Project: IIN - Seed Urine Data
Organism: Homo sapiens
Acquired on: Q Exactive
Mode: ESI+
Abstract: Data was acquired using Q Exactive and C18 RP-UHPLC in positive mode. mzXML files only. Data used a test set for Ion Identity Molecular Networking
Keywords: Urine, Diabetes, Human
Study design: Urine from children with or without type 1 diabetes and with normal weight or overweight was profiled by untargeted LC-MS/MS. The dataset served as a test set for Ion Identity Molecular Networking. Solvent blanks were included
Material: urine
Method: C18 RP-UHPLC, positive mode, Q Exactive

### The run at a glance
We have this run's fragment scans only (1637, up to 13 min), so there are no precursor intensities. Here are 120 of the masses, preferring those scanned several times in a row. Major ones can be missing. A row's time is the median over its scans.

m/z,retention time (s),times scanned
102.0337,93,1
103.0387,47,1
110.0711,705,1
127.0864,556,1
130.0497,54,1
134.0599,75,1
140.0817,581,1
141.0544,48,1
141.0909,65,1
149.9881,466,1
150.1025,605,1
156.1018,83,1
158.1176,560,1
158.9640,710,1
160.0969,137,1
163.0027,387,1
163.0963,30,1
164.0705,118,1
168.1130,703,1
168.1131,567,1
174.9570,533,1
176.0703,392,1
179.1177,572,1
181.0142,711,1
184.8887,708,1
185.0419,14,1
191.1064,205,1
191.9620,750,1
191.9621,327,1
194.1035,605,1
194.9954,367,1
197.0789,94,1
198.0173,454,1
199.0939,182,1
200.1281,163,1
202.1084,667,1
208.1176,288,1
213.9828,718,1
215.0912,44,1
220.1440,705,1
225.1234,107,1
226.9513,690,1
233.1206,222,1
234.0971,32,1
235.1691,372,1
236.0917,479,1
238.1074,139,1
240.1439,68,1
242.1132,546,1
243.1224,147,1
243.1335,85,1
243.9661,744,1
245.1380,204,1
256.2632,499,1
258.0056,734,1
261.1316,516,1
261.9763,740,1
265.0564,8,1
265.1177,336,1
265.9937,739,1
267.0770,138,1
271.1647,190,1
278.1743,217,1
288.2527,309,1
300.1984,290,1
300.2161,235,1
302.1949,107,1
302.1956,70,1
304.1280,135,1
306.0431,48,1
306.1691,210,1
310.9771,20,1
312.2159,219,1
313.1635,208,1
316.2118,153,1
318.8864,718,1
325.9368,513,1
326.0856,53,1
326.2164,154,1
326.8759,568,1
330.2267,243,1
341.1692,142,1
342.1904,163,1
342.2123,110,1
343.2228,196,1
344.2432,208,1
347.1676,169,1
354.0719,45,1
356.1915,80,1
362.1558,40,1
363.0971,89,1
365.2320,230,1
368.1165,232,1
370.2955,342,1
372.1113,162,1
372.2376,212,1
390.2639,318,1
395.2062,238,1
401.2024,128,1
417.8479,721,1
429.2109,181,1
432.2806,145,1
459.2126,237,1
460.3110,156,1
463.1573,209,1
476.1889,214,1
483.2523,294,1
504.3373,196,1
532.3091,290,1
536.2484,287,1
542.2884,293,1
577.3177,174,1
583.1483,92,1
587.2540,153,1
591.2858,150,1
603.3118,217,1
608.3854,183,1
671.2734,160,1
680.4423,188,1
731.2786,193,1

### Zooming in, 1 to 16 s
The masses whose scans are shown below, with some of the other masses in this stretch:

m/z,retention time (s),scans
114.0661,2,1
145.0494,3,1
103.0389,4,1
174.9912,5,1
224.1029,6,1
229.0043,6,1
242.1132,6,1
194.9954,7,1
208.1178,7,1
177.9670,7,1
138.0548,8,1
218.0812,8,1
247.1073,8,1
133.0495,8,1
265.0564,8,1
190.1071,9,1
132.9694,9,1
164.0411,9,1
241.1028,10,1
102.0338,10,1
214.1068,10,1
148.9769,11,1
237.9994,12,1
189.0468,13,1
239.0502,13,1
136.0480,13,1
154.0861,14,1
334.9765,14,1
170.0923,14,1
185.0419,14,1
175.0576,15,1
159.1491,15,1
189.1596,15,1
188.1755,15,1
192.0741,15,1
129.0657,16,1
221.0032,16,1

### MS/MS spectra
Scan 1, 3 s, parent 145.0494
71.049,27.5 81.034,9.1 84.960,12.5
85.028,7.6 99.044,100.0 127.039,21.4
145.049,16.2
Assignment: Ion formula C6H9O4+; adduct and structure open. Confidence 1.00.

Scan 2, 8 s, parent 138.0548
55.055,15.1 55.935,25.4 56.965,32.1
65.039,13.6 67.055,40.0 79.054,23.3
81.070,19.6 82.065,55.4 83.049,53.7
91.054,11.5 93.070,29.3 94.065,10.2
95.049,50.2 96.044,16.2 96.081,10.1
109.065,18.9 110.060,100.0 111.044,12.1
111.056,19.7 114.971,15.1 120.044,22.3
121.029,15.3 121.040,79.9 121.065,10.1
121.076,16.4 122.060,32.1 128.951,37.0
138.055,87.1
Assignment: Ion formula C7H8NO2+; adduct and structure open. Confidence 0.98.

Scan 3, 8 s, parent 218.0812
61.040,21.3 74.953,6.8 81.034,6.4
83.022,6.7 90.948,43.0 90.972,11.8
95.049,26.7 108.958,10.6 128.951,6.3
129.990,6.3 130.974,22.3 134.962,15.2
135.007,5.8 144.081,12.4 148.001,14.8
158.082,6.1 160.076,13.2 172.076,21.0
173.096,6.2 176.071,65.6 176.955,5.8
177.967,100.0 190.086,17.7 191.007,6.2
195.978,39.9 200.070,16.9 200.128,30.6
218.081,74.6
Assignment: Neutral losses: H2O to 200.070, CO to 190.086, C2H2O to 176.071, CH2O2 to 172.076. Tentative composition C12H12NO3+. Much of the strong signal is not assigned to this ion.

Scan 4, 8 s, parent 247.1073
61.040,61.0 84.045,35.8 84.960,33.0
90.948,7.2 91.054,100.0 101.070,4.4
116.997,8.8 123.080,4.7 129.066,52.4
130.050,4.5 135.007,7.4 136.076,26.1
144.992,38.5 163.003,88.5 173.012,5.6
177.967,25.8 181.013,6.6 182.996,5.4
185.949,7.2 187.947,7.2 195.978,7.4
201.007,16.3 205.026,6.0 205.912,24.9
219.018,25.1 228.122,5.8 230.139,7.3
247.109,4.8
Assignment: Likely Antineoplaston A10, O=C1CCC(NC(=O)Cc2ccccc2)C(=O)N1 or a close isomer (C13H14N2O3, [M+H]+). Confidence 0.79.
Structure candidates for C13H14N2O3 [M+H]+, most likely first: Antineoplaston A10, O=C1CCC(NC(=O)Cc2ccccc2)C(=O)N1 41% | O=C1CCC(NC(=O)C2=CC=CCC=C2)C(=O)N1 4% | not listed 55%

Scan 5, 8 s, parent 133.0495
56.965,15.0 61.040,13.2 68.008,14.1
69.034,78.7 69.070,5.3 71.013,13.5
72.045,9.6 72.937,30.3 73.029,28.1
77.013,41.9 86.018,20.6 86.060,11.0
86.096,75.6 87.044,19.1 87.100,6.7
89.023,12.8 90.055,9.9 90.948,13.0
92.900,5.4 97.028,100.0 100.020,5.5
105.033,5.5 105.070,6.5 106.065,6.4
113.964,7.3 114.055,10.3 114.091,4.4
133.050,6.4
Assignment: Neutral losses: 2 H2O to 97.028, CH2O2 to 87.044, C2H4O2 to 73.029, CH2O2 + H2O to 69.034. Low-mass fragments fit 89.023 C3H5O3+, 87.044 C4H7O2+, 73.029 C3H5O2+, 71.013 C3H3O2+, 69.034 C4H5O+.

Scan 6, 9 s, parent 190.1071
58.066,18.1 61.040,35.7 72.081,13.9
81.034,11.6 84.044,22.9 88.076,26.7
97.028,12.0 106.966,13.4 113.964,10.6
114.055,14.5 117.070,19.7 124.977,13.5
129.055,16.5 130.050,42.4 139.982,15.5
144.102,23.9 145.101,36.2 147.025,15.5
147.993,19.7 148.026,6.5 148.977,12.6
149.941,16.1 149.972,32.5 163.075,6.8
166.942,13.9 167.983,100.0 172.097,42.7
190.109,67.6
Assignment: Neutral losses: H2O to 172.097, CH2O2 to 144.102, C5H8O4 to 58.066. Ion formula C8H16NO4+; adduct and structure open. Much of the strong signal is not assigned to this ion.

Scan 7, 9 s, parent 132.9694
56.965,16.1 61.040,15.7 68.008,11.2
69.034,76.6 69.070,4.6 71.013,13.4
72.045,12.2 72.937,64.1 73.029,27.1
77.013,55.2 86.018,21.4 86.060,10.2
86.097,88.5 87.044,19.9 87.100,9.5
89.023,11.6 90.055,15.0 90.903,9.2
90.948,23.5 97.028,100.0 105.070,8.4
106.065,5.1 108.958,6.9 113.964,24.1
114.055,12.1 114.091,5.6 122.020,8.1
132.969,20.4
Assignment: No annotation.

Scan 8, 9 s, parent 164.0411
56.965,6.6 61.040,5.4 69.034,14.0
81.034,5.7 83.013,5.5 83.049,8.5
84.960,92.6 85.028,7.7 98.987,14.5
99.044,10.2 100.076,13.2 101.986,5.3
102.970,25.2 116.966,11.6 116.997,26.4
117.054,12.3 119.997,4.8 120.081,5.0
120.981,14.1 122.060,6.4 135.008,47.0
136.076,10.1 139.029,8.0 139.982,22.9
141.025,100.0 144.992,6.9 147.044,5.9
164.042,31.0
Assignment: Low-mass fragments fit 99.044 C5H7O2+.

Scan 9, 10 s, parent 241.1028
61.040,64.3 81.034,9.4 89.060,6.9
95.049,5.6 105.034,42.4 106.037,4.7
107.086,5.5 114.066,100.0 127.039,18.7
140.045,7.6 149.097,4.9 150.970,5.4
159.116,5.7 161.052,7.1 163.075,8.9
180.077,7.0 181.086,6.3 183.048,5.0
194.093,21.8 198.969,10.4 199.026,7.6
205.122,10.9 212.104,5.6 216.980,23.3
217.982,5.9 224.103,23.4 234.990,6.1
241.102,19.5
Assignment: Neutral losses: C6H12O6 to 61.040. Tentative composition C7H17N2O7+. Another ion of the same compound would help confirm this.

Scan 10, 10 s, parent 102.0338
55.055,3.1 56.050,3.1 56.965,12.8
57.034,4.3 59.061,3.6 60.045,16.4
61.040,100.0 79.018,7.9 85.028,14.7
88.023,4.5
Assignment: Not annotated.

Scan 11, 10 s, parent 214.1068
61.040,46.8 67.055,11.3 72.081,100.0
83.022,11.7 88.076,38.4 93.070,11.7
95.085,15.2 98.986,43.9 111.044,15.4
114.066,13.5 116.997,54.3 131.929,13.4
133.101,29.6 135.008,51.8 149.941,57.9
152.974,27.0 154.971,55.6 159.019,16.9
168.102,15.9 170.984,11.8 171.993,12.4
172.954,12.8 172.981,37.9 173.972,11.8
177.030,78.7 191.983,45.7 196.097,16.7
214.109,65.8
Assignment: Neutral losses: H2O to 196.097, CH2O2 to 168.102. Low-mass fragments fit 111.044 C6H7O2+, 95.085 C7H11+, 93.070 C7H9+, 88.076 C4H10NO+, 72.081 C4H10N+.

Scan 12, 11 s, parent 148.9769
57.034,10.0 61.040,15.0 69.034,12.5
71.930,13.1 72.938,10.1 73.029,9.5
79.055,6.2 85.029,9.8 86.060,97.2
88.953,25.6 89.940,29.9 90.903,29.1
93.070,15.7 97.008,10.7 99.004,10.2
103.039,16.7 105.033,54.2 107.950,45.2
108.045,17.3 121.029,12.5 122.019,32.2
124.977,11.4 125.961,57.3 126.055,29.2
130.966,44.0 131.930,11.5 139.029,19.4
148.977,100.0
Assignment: Likely iron adduct ion: FeC2H7NO3+. This scan alone may not settle the call. Confidence 0.95.

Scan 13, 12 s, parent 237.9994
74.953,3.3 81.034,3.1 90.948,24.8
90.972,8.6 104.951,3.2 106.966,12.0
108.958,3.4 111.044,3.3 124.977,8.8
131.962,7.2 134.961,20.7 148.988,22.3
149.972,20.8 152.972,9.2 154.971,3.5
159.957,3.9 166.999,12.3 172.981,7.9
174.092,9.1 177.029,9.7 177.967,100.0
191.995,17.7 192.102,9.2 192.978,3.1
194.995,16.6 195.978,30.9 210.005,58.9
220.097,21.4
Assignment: Reads as inorganic or metal-containing ion. Confidence 0.80.

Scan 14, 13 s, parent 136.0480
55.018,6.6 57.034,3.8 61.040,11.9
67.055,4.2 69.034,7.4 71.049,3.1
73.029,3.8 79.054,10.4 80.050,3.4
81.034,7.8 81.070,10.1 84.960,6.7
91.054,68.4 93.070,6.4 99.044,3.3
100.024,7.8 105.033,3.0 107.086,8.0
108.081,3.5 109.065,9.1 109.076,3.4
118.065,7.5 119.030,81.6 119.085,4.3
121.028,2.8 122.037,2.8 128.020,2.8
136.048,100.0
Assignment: Tentative composition C4H7N3NaO+. May be an in-source fragment.

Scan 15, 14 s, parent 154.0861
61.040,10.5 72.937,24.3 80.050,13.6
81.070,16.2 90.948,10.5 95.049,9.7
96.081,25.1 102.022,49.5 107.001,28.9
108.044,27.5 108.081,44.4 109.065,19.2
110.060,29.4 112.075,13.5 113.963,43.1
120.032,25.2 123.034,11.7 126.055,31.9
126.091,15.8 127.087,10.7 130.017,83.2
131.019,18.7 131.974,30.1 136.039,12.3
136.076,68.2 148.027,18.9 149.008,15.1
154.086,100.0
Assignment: Neutral losses: H2O to 136.076, C2H4 to 126.055, CH2O2 to 108.081, C2H6O to 108.044. Ion formula C8H12NO2+; adduct and structure open.

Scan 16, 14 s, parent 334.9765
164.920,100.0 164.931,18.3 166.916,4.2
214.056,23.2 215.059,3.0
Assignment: Reads as inorganic or metal-containing ion. Confidence 0.80.

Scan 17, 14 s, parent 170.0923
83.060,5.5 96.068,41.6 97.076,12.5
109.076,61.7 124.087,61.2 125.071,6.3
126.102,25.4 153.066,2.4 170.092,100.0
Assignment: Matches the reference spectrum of 3-methylhistidine. Formula C7H11N3O2, ion [M+H]+, structure Cn1cncc1CC(N)C(=O)O. Alternative with the same formula: 1-Methyl-L-histidine (Cn1cnc(CC(N)C(=O)O)c1).

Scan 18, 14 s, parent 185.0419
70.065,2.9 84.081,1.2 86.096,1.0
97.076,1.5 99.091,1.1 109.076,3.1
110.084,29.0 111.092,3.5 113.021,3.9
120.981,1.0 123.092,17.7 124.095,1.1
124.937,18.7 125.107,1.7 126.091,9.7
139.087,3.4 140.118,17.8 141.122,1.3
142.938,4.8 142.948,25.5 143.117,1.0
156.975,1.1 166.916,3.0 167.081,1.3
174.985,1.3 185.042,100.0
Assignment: Tentative composition C6H10NaO5+. This scan alone may not settle the call.

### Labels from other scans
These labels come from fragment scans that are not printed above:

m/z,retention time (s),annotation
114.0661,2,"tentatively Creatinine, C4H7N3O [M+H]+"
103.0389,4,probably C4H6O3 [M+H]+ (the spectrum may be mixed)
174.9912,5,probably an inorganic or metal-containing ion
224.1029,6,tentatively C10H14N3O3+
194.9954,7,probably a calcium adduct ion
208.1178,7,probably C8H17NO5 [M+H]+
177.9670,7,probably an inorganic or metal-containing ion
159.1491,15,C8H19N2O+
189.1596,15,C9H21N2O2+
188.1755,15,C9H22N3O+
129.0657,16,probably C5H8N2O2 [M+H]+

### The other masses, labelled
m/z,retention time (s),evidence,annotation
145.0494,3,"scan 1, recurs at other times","C6H9O4+ (perhaps background, or a peak's tail)"
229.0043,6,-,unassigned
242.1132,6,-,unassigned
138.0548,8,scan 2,C7H8NO2+
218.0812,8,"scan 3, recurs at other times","tentatively C12H12NO3+ (the spectrum may be mixed) (perhaps background, or a peak's tail)"
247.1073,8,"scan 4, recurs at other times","likely Antineoplaston A10 or an isomer, C13H14N2O3 [M+H]+ (perhaps background, or a peak's tail)"
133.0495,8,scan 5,unassigned
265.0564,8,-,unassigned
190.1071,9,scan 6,probably C8H16NO4+ (the spectrum may be mixed)
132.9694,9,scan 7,unassigned
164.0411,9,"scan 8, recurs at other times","unassigned (perhaps background, or a peak's tail)"
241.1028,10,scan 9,tentatively C7H17N2O7+
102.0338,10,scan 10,unassigned
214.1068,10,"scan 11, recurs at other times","unassigned (perhaps background, or a peak's tail)"
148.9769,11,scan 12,probably an iron adduct ion
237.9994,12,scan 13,probably an inorganic or metal-containing ion
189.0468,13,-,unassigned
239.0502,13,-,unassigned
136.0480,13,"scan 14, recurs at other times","tentatively C4H7N3NaO+ (perhaps background, or a peak's tail)"
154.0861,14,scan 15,probably C8H12NO2+
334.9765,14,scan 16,probably an inorganic or metal-containing ion
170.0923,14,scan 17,"putatively 3-methylhistidine or an isomer, C7H11N3O2 [M+H]+"
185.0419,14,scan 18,tentatively C6H10NaO5+
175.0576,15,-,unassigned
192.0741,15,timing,probably [M+Na]+ of the molecule that gives 170.0923 (putatively 3-methylhistidine or an isomer)
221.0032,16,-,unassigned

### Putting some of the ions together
- At 14 s, 2 masses probably come from one molecule, putatively 3-methylhistidine or an isomer (C7H11N3O2): 170.0923 [M+H]+ and 192.0741 [M+Na]+.